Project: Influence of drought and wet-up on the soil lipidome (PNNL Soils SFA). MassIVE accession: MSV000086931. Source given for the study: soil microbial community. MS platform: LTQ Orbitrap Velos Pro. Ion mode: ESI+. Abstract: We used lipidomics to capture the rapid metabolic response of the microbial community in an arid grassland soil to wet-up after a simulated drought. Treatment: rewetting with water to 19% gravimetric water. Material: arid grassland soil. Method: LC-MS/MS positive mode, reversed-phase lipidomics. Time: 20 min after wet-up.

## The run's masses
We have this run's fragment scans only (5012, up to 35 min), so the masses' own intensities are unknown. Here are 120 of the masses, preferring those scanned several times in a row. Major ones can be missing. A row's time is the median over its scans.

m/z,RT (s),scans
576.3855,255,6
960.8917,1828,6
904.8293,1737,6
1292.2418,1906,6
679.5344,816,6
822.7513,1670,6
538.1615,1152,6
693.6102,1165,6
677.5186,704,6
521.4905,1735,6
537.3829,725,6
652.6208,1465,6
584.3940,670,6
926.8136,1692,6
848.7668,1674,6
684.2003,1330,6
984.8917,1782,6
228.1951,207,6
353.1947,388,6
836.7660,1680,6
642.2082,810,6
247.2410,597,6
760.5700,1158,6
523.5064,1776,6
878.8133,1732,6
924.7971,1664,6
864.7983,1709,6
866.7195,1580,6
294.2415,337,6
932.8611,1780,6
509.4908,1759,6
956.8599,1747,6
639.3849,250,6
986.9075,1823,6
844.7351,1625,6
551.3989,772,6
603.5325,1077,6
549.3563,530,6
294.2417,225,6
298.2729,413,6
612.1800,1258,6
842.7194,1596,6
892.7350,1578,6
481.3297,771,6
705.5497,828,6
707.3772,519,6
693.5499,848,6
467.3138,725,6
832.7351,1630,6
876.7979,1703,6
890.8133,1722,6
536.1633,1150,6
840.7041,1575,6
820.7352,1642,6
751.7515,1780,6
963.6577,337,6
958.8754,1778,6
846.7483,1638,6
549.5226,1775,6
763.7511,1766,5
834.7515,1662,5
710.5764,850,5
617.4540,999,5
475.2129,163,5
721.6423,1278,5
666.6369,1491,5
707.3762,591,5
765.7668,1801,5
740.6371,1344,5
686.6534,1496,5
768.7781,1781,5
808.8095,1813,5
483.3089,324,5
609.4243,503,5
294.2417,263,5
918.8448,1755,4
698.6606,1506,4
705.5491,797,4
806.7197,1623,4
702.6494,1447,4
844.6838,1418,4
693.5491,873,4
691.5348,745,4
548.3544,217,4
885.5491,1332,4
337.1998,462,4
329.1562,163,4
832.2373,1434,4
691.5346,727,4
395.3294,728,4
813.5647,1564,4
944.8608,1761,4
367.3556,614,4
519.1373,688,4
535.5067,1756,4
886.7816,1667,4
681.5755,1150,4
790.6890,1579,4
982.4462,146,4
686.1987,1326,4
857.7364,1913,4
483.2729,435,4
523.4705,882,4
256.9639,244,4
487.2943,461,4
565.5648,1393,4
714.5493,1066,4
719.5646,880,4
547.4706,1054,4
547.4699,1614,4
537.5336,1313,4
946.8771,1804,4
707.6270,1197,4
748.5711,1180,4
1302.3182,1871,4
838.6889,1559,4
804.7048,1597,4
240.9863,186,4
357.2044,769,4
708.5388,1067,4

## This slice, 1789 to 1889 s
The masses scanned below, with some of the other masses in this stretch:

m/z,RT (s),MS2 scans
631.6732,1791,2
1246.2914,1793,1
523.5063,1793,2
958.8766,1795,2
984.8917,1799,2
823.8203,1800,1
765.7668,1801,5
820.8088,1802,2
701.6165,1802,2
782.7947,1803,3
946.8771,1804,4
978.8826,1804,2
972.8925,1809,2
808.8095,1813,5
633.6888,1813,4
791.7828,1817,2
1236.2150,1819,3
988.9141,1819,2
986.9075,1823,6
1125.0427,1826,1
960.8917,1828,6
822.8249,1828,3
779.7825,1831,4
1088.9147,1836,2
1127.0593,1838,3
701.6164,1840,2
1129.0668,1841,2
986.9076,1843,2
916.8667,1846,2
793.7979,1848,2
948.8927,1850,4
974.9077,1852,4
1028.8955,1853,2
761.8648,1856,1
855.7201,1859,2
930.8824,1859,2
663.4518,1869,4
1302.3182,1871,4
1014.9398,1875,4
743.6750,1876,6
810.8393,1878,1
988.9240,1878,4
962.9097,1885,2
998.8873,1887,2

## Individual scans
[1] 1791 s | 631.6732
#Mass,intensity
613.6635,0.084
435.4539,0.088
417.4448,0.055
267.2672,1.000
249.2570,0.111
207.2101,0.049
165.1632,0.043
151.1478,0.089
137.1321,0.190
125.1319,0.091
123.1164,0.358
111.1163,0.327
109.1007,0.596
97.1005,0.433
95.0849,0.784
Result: Likely formula C44H86O ([M+H]+, ion C44H87O+). Confidence 0.76.
Assigned peaks: m/z 613.6635 C44H85+; m/z 435.4539 C30H59O+; m/z 417.4448 C30H57+; m/z 267.2672 C18H35O+; m/z 249.2570 C18H33+; m/z 207.2101 C15H27+; m/z 165.1632 C12H21+; m/z 151.1478 C11H19+; m/z 137.1321 C10H17+; m/z 125.1319 C9H17+; m/z 123.1164 C9H15+; m/z 111.1163 C8H15+; m/z 109.1007 C8H13+; m/z 97.1005 C7H13+; m/z 95.0849 C7H11+
Candidates for C44H86O [M+H]+, with the chance of each: 8% CCCCCCCCC=CCCCCCCCCCCCCC(O)CCCCCCCCCCCC=CCCCCCCCC (in silico); 3% CCCCCCCCC=CCCCCCCCCCCCCCC(=O)CCCCCCCCCCCCCCCCCCCC (in silico); 89% none of these

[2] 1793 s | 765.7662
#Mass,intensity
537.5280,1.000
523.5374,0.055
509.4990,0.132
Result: Best ion formula, uncertain: C50H101O4+. A better scan would help confirm this.

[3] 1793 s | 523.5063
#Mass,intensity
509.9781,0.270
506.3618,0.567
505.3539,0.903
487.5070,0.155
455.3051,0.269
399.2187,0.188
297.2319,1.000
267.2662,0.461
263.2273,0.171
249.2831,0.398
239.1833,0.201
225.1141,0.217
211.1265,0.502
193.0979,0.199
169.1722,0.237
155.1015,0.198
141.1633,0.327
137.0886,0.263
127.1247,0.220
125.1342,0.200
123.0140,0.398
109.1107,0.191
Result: Best ion formula, uncertain: C34H67O3+. A better scan would help confirm this.

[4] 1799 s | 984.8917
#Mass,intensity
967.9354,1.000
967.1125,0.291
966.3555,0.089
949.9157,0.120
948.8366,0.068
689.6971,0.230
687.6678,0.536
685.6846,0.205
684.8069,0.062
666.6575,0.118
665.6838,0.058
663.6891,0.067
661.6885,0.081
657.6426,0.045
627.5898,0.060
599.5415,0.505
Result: Best ion formula, uncertain: C63H118NO6+.

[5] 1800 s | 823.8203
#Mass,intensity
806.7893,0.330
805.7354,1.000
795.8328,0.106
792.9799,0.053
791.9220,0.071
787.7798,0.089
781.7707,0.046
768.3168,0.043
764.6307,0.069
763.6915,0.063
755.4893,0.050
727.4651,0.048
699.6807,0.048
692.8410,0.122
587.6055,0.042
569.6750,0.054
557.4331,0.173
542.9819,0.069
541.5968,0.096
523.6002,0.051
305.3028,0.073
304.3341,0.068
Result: Best ion formula, uncertain: C52H107N2O4+. A better scan would help confirm this.

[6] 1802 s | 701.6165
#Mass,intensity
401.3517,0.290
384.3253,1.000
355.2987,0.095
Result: Tentatively CCCCCCC(O)CCCCCCCCCCC(=O)NCc1cccc(CNC(=O)CCCCCCCCCCC(O)CCCCCC)c1 or a related isomer (C44H80N2O4, [M+H]+). Confidence 0.53. Class: Fatty Acyls.
Assigned peaks: m/z 401.3517 C26H45N2O+; m/z 384.3253 C26H42NO+; m/z 355.2987 C25H39O+

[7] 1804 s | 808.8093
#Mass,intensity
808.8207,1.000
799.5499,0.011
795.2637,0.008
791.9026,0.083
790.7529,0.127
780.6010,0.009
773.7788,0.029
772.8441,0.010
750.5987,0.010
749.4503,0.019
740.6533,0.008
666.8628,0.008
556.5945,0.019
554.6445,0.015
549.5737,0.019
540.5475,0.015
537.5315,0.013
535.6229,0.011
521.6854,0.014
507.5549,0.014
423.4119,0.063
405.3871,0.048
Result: Best ion formula, uncertain: C52H106NO4+. A better scan would help confirm this.

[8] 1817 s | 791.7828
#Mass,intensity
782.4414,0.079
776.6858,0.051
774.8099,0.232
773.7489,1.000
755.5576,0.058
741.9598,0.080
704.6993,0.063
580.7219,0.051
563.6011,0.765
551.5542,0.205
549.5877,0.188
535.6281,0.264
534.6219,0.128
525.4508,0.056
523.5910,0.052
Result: Best ion formula, uncertain: C52H103O4+. Another ion of the same compound would help confirm this.

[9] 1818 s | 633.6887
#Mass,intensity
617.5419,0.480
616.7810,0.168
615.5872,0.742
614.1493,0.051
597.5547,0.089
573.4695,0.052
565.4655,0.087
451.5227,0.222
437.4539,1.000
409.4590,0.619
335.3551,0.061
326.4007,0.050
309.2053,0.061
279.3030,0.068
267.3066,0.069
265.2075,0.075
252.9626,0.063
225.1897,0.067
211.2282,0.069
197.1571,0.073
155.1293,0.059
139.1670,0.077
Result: Best ion formula, uncertain: C44H89O+. A better scan would help confirm this.

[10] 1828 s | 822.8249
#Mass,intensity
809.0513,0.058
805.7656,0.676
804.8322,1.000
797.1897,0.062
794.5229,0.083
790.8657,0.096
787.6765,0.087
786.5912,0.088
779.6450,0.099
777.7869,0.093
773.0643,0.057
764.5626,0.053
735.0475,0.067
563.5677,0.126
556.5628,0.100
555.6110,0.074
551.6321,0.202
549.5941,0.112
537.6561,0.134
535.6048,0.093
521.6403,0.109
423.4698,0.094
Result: Best ion formula, uncertain: C53H108NO4+. A better scan would help confirm this.

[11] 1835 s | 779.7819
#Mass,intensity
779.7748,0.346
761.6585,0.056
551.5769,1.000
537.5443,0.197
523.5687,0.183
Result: Best ion formula, uncertain: C51H103O4+. A better scan would help confirm this. Confidence 0.69.
Assigned peaks: m/z 779.7748 C51H103O4+ (precursor); m/z 551.5769 C37H75O2+

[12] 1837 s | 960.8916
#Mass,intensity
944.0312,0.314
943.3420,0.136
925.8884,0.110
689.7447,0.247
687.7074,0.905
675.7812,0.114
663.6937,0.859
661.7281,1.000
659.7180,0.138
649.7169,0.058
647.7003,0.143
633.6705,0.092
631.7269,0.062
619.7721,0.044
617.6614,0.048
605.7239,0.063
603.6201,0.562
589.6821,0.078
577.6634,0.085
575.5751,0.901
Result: Best ion formula, uncertain: C61H118NO6+.

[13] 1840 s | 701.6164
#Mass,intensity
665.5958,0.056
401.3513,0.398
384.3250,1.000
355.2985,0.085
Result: Tentatively CCCCCCC(O)CCCCCCCCCCC(=O)NCc1cccc(CNC(=O)CCCCCCCCCCC(O)CCCCCC)c1 or a related isomer (C44H80N2O4, [M+H]+). Confidence 0.53. Class: Fatty Acyls.
Assigned peaks: m/z 665.5958 C44H77N2O2+; m/z 401.3513 C26H45N2O+; m/z 384.3250 C26H42NO+; m/z 355.2985 C25H39O+

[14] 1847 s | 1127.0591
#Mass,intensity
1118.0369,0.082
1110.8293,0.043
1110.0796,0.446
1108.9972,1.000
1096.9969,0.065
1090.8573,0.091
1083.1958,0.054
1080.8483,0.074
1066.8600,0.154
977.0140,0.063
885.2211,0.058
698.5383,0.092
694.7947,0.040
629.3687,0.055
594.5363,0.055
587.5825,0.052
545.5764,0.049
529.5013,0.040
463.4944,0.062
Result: Best ion formula, uncertain: C73H140NO6+. A better scan would help confirm this.

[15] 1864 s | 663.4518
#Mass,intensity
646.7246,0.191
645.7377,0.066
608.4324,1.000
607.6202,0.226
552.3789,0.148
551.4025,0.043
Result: [M+H]+ of C42H63O4P, probably Tris(2,4-di-tert-butylphenyl)phosphate, CC(C)(C)c1ccc(OP(=O)(Oc2ccc(C(C)(C)C)cc2C(C)(C)C)Oc2ccc(C(C)(C)C)cc2C(C)(C)C)c(C(C)(C)C)c1. Confidence 0.77. Class: Organic phosphoric acids and derivatives. A better scan would help confirm this.
Assigned peaks: m/z 608.4324 C39H61O3P+•
Candidates for C42H63O4P [M+H]+, with the chance of each: 77% Tris(2,4-di-tert-butylphenyl)phosphate, CC(C)(C)c1ccc(OP(=O)(Oc2ccc(C(C)(C)C)cc2C(C)(C)C)Oc2ccc(C(C)(C)C)cc2C(C)(C)C)c(C(C)(C)C)c1; 23% none of these

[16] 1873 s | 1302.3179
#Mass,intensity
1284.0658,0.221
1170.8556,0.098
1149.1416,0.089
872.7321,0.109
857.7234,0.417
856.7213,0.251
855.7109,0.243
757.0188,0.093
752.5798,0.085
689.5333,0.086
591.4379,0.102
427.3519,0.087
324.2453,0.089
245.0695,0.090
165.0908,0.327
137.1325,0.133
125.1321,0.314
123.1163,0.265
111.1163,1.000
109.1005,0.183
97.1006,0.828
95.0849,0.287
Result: Low-mass fragments fit 137.1325 C10H17+, 125.1321 C9H17+, 123.1163 C9H15+, 111.1163 C8H15+, 109.1005 C8H13+, 97.1006 C7H13+, 95.0849 C7H11+.

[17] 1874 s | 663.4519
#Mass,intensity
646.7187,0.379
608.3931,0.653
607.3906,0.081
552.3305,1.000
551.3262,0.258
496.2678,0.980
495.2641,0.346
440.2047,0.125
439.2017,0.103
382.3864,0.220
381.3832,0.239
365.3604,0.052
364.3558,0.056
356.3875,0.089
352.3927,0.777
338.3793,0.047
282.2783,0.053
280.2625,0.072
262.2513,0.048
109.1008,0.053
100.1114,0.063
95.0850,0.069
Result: The ion is C42H64O4P+. Much of the strong signal is not assigned to this ion.

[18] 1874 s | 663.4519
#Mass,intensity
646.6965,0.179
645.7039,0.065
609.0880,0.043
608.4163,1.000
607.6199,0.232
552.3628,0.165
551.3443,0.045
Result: The ion is C42H64O4P+. A better scan would help confirm this.

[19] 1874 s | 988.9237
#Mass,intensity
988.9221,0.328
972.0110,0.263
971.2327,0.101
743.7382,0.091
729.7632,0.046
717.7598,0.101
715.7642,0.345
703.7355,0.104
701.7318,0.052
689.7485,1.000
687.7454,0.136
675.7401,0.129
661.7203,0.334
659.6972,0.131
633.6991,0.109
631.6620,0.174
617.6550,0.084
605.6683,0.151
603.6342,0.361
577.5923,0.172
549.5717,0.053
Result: Best ion formula, uncertain: C63H122NO6+.
Assigned peaks: m/z 988.9221 C63H122NO6+ (precursor); m/z 715.7642 C50H99O+; m/z 689.7485 C48H97O+; m/z 661.7203 C46H93O+; m/z 617.6550 C43H85O+; m/z 577.5923 C39H77O2+

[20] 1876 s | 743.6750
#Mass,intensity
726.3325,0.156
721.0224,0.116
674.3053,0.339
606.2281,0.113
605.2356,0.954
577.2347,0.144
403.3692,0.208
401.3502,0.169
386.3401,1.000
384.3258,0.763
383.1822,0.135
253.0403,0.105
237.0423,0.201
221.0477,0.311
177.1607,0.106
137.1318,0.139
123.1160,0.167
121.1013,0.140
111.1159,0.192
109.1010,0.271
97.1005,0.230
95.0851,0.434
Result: Best ion formula, uncertain: C49H88N2NaO+. A better scan would help confirm this. Confidence 0.84.
Assigned peaks: m/z 386.3401 C26H44NO+; m/z 384.3258 C26H42NO+; m/z 137.1318 C10H17+; m/z 123.1160 C9H15+; m/z 121.1013 C9H13+; m/z 111.1159 C8H15+; m/z 109.1010 C8H13+; m/z 97.1005 C7H13+; m/z 95.0851 C7H11+

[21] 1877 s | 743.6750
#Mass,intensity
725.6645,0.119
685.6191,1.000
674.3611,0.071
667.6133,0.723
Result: Best ion formula, uncertain: C49H88N2NaO+. A better scan would help confirm this.

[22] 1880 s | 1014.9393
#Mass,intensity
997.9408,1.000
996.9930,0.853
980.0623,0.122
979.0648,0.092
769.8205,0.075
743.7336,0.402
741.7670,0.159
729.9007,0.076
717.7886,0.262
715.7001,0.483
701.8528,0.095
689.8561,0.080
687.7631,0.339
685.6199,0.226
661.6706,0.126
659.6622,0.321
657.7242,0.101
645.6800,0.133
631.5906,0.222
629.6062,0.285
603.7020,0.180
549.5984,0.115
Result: Best ion formula, uncertain: C65H124NO6+.

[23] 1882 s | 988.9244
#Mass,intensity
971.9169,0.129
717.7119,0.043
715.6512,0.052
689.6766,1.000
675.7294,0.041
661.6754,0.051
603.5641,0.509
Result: Best ion formula, uncertain: C63H122NO6+.
Assigned peaks: m/z 971.9169 C63H121NO5+•; m/z 717.7119 C48H93O3+; m/z 689.6766 C46H89O3+

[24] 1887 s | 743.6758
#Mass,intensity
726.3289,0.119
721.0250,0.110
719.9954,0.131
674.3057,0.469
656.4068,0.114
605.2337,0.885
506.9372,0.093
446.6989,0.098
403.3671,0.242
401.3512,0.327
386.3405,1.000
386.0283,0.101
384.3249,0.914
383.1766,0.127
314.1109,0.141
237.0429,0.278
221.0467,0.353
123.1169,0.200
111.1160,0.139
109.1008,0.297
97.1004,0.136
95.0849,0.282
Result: Low-mass fragments fit 123.1169 C9H15+, 111.1160 C8H15+, 109.1008 C8H13+, 97.1004 C7H13+, 95.0849 C7H11+.

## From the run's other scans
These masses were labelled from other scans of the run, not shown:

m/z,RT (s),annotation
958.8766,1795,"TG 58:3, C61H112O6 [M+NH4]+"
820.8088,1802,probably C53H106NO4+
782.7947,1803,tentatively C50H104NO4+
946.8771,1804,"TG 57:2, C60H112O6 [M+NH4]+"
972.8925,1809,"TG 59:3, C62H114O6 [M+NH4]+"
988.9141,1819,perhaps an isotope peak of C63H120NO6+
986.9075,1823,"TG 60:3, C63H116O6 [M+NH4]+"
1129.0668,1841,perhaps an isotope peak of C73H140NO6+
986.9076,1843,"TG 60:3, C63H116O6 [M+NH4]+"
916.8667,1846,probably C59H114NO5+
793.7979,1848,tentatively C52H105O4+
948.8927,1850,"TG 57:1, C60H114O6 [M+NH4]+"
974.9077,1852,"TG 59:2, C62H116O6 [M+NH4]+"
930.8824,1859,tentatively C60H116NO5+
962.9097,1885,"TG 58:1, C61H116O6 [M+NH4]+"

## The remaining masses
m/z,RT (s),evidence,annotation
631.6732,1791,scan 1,probably C44H86O [M+H]+
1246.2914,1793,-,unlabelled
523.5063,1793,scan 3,tentatively C34H67O3+
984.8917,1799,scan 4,tentatively C63H118NO6+
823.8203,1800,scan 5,tentatively C52H107N2O4+
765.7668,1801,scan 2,tentatively C50H101O4+
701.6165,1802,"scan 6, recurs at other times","tentatively CCCCCCC(O)CCCCCCCCCCC(=O)NCc1cccc(CNC(=O)CCCCCCCCCCC(O)CCCCCC)c1 or an isomer, C44H80N2O4 [M+H]+, usually a lab contaminant (perhaps background, or a peak's tail)"
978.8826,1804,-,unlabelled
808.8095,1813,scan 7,tentatively C52H106NO4+
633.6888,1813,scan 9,tentatively C44H89O+
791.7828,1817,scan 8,tentatively C52H103O4+
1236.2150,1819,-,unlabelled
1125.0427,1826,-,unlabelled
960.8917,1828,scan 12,tentatively C61H118NO6+
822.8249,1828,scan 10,tentatively C53H108NO4+
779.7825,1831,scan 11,tentatively C51H103O4+
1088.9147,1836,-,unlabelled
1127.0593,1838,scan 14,tentatively C73H140NO6+
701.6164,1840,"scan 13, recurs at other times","tentatively CCCCCCC(O)CCCCCCCCCCC(=O)NCc1cccc(CNC(=O)CCCCCCCCCCC(O)CCCCCC)c1 or an isomer, C44H80N2O4 [M+H]+, usually a lab contaminant (perhaps background, or a peak's tail)"
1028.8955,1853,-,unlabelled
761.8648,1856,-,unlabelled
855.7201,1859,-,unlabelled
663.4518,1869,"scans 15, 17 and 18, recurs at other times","likely Tris(2,4-di-tert-butylphenyl)phosphate, C42H63O4P [M+H]+, usually a lab contaminant (perhaps background, or a peak's tail)"
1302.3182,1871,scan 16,unlabelled
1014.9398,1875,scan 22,tentatively C65H124NO6+
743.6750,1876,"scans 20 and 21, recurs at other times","tentatively C49H88N2NaO+ (perhaps background, or a peak's tail)"
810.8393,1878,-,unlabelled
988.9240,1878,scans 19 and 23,tentatively C63H122NO6+
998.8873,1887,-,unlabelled